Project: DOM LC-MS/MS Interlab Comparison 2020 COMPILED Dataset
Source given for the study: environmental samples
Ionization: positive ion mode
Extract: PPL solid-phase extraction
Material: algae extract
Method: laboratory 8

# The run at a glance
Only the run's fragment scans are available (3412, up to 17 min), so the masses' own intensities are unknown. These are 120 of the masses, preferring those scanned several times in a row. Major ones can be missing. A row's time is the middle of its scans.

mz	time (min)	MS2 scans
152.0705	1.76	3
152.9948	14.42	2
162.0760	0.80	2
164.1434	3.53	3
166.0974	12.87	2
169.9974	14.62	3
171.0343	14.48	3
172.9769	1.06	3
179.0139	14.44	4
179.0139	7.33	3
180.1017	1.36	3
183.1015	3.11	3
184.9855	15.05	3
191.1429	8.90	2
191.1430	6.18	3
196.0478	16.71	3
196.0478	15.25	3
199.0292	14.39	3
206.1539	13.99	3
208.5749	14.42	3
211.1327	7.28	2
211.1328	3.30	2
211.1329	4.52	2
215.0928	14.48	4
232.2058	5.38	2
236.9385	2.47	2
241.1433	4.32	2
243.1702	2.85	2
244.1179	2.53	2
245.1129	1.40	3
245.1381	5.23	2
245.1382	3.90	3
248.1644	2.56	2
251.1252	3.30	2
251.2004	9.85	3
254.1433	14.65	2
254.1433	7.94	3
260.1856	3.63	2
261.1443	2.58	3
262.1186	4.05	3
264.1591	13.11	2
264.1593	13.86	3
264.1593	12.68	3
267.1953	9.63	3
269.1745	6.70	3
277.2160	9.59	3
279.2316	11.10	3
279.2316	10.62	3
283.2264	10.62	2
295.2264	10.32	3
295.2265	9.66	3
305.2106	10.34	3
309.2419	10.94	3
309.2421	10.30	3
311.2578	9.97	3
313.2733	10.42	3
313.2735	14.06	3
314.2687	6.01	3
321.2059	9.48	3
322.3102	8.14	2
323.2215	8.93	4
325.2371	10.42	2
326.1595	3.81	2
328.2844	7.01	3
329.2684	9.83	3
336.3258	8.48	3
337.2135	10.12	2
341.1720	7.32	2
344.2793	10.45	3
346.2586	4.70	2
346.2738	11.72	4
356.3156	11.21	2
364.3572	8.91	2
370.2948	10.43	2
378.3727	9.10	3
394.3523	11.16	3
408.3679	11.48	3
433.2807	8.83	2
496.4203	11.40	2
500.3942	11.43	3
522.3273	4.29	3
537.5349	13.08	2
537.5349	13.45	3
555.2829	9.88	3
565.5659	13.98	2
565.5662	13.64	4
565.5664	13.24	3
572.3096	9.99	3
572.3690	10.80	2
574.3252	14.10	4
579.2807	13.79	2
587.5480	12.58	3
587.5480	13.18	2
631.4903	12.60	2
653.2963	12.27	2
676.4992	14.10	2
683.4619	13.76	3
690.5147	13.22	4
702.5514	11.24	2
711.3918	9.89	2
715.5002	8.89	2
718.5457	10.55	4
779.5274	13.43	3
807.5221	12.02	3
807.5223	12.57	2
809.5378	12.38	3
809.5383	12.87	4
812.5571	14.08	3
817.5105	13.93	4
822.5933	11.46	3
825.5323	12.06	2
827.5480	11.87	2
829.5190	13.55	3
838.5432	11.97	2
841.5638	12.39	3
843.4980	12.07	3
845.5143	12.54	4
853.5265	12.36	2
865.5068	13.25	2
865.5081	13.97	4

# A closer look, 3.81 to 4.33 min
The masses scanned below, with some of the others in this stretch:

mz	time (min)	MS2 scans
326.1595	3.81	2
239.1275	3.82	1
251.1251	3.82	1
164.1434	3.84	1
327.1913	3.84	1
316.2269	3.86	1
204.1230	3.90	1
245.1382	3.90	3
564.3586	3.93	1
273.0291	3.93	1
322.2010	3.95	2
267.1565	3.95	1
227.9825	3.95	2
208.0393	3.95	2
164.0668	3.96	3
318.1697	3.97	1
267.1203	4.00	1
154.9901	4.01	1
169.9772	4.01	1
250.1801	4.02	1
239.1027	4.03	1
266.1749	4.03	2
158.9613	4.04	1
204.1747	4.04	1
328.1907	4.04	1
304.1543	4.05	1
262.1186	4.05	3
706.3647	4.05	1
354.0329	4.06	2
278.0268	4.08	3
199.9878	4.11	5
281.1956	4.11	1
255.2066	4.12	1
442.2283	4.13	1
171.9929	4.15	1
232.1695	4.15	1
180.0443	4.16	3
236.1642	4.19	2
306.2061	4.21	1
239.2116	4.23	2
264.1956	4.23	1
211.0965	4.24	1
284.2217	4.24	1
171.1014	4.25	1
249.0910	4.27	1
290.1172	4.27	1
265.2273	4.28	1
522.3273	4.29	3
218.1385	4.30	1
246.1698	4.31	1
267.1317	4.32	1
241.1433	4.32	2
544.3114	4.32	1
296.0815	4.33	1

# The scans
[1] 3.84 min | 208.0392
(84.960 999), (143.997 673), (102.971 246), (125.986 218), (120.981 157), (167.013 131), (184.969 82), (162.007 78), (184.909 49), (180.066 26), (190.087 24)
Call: Likely calcium adduct ion: CaC7H10N3O2+. Estimated probability 0.80.

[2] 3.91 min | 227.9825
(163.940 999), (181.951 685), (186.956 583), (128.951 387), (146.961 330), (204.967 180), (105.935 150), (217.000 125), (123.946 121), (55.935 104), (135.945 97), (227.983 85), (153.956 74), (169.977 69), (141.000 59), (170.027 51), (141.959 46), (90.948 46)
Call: Reads as inorganic or metal-containing ion. Estimated probability 0.80.

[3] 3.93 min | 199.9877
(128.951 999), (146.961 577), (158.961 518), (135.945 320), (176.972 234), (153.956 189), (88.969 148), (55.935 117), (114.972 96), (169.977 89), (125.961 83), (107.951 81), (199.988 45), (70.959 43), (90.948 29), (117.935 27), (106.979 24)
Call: Reads as inorganic or metal-containing ion. Estimated probability 0.80.

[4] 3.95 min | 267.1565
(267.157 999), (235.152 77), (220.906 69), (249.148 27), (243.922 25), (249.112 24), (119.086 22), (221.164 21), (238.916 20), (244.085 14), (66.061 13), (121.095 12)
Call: Best ion formula, uncertain: C13H24NaO4+. This spectrum alone may not be enough to confirm it.

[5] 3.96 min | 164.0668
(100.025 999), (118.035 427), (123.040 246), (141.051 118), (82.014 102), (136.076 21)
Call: Likely magnesium adduct ion: MgC6H10N3O+. Estimated probability 0.56.

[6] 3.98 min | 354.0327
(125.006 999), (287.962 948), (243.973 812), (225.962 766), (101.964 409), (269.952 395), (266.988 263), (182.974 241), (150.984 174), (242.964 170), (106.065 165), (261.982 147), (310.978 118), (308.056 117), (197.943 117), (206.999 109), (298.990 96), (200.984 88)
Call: Reads as inorganic or metal-containing ion. Estimated probability 0.80.

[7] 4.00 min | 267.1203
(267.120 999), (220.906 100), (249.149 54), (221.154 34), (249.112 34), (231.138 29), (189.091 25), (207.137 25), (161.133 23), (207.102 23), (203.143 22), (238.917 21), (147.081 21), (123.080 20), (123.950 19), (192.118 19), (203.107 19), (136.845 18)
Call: Best ion formula, uncertain: C12H20NaO5+. This scan alone may not settle the call.

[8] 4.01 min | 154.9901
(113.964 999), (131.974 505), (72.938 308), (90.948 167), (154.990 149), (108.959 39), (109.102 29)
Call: Reads as inorganic or metal-containing ion. Estimated probability 0.80.

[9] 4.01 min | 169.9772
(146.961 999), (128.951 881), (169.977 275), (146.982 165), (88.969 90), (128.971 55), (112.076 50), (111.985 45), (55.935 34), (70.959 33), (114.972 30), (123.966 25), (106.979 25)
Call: Reads as inorganic or metal-containing ion. Estimated probability 0.80.

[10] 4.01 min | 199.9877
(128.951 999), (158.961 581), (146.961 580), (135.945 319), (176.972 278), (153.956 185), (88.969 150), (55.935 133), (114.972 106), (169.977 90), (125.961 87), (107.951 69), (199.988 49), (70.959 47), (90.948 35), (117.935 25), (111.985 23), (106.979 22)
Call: Reads as inorganic or metal-containing ion. Estimated probability 0.80.

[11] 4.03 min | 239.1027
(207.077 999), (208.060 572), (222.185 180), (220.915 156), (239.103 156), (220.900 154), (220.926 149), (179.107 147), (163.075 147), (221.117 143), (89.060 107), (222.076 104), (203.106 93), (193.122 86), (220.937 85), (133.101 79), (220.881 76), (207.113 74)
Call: Best ion formula, uncertain: C11H15N2O4+. Estimated probability 0.86.
Peak assignments:
- m/z 89.060 C4H9O2+
- m/z 133.101 C10H13+
- m/z 163.075 C10H11O2+ (CH4N2O2 lost)
- m/z 207.077 C10H11N2O3+ (CH4O lost)
- m/z 208.060 C10H10NO4+ (CH5N lost)
- m/z 222.076 C11H12NO4+ (NH3 lost)
- m/z 239.103 precursor

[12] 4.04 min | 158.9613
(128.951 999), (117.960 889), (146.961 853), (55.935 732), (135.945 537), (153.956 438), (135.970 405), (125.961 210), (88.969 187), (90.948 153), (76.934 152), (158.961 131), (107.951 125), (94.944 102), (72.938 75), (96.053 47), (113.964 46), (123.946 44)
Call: Reads as salt cluster ion. Estimated probability 0.80.

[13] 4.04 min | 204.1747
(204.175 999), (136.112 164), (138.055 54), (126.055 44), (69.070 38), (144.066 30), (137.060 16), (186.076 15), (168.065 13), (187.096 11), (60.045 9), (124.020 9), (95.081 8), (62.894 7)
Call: The ion is C14H22N+. Estimated probability 0.95.
Peak assignments:
- m/z 69.070 C5H9+
- m/z 136.112 C9H14N+ (C5H8 lost)
- m/z 204.175 precursor

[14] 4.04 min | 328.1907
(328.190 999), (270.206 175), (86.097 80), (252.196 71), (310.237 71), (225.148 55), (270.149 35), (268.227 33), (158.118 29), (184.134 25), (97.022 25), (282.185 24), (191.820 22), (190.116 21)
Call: Precursor loses CH2O2 to 282.185. Small ions: 158.118 C8H16NO2+, 86.097 C5H12N+.

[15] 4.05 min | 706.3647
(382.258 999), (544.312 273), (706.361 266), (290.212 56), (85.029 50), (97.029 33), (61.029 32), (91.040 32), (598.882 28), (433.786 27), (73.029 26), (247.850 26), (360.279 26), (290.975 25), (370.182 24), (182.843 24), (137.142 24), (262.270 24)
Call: Candidate ion formulas, none certain: C33H56NO15+ 0.35. Precursor loses C6H10O5 to 544.312.

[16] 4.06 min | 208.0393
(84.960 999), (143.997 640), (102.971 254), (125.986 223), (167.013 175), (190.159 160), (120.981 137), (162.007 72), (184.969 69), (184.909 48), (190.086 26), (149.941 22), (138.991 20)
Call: Likely calcium adduct ion: CaC7H10N3O2+. Estimated probability 0.80.

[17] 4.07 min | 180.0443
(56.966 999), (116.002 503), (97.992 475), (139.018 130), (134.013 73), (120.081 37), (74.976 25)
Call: Likely calcium adduct ion: CaC6H10N3O+. Estimated probability 0.94.

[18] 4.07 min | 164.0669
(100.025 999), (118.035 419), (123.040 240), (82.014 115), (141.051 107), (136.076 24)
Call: Likely magnesium adduct ion: MgC6H10N3O+. Estimated probability 0.56.

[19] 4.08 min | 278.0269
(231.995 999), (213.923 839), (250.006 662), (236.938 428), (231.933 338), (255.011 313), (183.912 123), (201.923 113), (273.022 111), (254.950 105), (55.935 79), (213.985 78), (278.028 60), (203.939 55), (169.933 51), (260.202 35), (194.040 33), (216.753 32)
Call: Reads as metal adduct ion. Estimated probability 0.59.

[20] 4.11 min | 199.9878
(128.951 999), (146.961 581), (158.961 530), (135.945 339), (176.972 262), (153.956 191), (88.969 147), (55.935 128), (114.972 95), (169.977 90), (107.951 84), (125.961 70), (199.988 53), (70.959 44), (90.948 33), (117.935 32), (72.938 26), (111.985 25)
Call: Reads as inorganic or metal-containing ion. Estimated probability 0.80.

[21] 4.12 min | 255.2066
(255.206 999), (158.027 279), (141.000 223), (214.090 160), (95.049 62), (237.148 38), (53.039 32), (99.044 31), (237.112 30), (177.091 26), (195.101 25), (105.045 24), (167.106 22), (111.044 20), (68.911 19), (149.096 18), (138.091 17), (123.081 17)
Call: The ion is C14H27N2O2+. This scan alone may not settle the call.

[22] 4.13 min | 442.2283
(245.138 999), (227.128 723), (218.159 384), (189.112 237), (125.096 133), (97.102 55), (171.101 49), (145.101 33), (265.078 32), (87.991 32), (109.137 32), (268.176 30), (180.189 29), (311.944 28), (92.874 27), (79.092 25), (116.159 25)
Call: Tentatively the lipid MGMG 9:1;O2 (C18H32O11, [M+NH4]+). Estimated probability 0.76.
Peak assignments:
- m/z 97.102 C7H13+
- m/z 125.096 C8H13O+
- m/z 171.101 C9H15O3+
- m/z 189.112 C9H17O4+
- m/z 227.128 C12H19O4+
- m/z 245.138 C12H21O5+

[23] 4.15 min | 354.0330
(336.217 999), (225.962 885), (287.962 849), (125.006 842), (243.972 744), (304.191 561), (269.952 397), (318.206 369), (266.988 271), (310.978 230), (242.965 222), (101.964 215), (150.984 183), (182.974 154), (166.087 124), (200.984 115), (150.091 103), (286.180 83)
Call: Reads as inorganic or metal-containing ion. Estimated probability 0.80.

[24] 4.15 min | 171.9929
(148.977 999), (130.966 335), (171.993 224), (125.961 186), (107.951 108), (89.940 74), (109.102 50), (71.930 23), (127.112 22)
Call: Reads as inorganic or metal-containing ion. Estimated probability 0.80.

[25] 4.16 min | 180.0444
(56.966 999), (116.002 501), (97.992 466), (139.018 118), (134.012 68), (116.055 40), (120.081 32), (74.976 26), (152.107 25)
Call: Likely calcium adduct ion: CaC6H10N3O+. Estimated probability 0.94.

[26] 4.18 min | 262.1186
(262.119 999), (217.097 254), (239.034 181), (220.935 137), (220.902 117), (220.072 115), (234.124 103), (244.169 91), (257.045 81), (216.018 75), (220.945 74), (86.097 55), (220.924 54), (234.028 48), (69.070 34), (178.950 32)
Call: [M+H]+ of C13H15N3O3; best candidate, uncertain: Imazapyr, CC(C)C1(C)NC(c2ncccc2C(=O)O)=NC1=O.

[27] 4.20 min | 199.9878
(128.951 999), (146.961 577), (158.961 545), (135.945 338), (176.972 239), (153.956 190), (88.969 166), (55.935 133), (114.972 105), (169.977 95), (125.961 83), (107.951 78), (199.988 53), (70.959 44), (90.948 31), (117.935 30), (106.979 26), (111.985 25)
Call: Reads as inorganic or metal-containing ion. Estimated probability 0.80.

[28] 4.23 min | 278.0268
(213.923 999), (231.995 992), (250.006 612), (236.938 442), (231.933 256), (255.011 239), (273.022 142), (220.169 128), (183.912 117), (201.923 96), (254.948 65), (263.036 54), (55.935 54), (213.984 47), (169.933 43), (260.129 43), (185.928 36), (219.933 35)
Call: Reads as metal adduct ion. Estimated probability 0.59.

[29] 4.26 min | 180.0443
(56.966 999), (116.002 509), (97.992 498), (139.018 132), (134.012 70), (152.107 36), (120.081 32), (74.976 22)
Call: Likely calcium adduct ion: CaC6H10N3O+. Estimated probability 0.94.

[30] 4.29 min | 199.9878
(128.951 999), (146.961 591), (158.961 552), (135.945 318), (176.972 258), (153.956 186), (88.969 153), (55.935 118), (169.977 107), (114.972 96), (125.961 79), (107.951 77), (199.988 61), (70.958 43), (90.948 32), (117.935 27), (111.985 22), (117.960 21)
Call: Reads as inorganic or metal-containing ion. Estimated probability 0.80.

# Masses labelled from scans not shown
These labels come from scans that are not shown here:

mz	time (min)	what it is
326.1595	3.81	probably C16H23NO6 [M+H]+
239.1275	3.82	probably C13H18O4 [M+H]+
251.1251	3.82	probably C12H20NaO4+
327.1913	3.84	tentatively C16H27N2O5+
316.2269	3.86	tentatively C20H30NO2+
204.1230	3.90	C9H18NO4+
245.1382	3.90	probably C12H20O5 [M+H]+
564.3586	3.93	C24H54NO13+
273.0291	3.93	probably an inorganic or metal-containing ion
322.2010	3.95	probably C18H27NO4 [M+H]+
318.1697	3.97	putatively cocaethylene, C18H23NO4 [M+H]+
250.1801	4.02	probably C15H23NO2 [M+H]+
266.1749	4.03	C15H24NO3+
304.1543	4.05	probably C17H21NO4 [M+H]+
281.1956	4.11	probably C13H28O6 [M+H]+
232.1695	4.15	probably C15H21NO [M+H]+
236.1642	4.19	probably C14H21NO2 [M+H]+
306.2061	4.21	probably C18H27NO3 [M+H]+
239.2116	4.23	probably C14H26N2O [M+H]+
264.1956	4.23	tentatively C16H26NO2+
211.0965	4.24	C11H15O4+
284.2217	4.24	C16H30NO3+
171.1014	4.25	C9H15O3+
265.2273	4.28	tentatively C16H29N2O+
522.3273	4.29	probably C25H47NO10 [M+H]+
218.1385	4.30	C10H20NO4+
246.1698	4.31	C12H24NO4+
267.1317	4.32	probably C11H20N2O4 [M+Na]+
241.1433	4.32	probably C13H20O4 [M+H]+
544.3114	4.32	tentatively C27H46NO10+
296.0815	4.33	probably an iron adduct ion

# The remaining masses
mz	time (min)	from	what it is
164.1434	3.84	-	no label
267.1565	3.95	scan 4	tentatively C13H24NaO4+
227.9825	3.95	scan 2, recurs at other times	probably an inorganic or metal-containing ion (perhaps background, or a peak's tail)
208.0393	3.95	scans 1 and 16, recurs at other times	probably a calcium adduct ion (perhaps background, or a peak's tail)
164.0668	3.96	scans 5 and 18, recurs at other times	probably a magnesium adduct ion (perhaps background, or a peak's tail)
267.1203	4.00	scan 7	tentatively C12H20NaO5+
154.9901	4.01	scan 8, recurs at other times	probably an inorganic or metal-containing ion (perhaps background, or a peak's tail)
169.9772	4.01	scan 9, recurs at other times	probably an inorganic or metal-containing ion (perhaps background, or a peak's tail)
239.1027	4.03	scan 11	tentatively C11H15N2O4+
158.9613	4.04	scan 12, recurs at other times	probably a salt cluster ion (perhaps background, or a peak's tail)
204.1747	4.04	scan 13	C14H22N+
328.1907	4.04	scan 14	no label
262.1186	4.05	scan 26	tentatively Imazapyr, C13H15N3O3 [M+H]+
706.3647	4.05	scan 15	no label
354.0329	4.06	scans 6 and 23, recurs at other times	probably an inorganic or metal-containing ion (perhaps background, or a peak's tail)
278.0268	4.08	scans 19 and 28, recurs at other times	probably a metal adduct ion (perhaps background, or a peak's tail)
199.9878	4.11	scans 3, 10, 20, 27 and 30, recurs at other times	probably an inorganic or metal-containing ion (perhaps background, or a peak's tail)
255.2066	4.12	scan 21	probably C14H27N2O2+
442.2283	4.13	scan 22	tentatively MGMG 9:1;O2, C18H32O11 [M+NH4]+
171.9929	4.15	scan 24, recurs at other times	probably an inorganic or metal-containing ion (perhaps background, or a peak's tail)
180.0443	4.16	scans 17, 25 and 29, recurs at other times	probably a calcium adduct ion (perhaps background, or a peak's tail)
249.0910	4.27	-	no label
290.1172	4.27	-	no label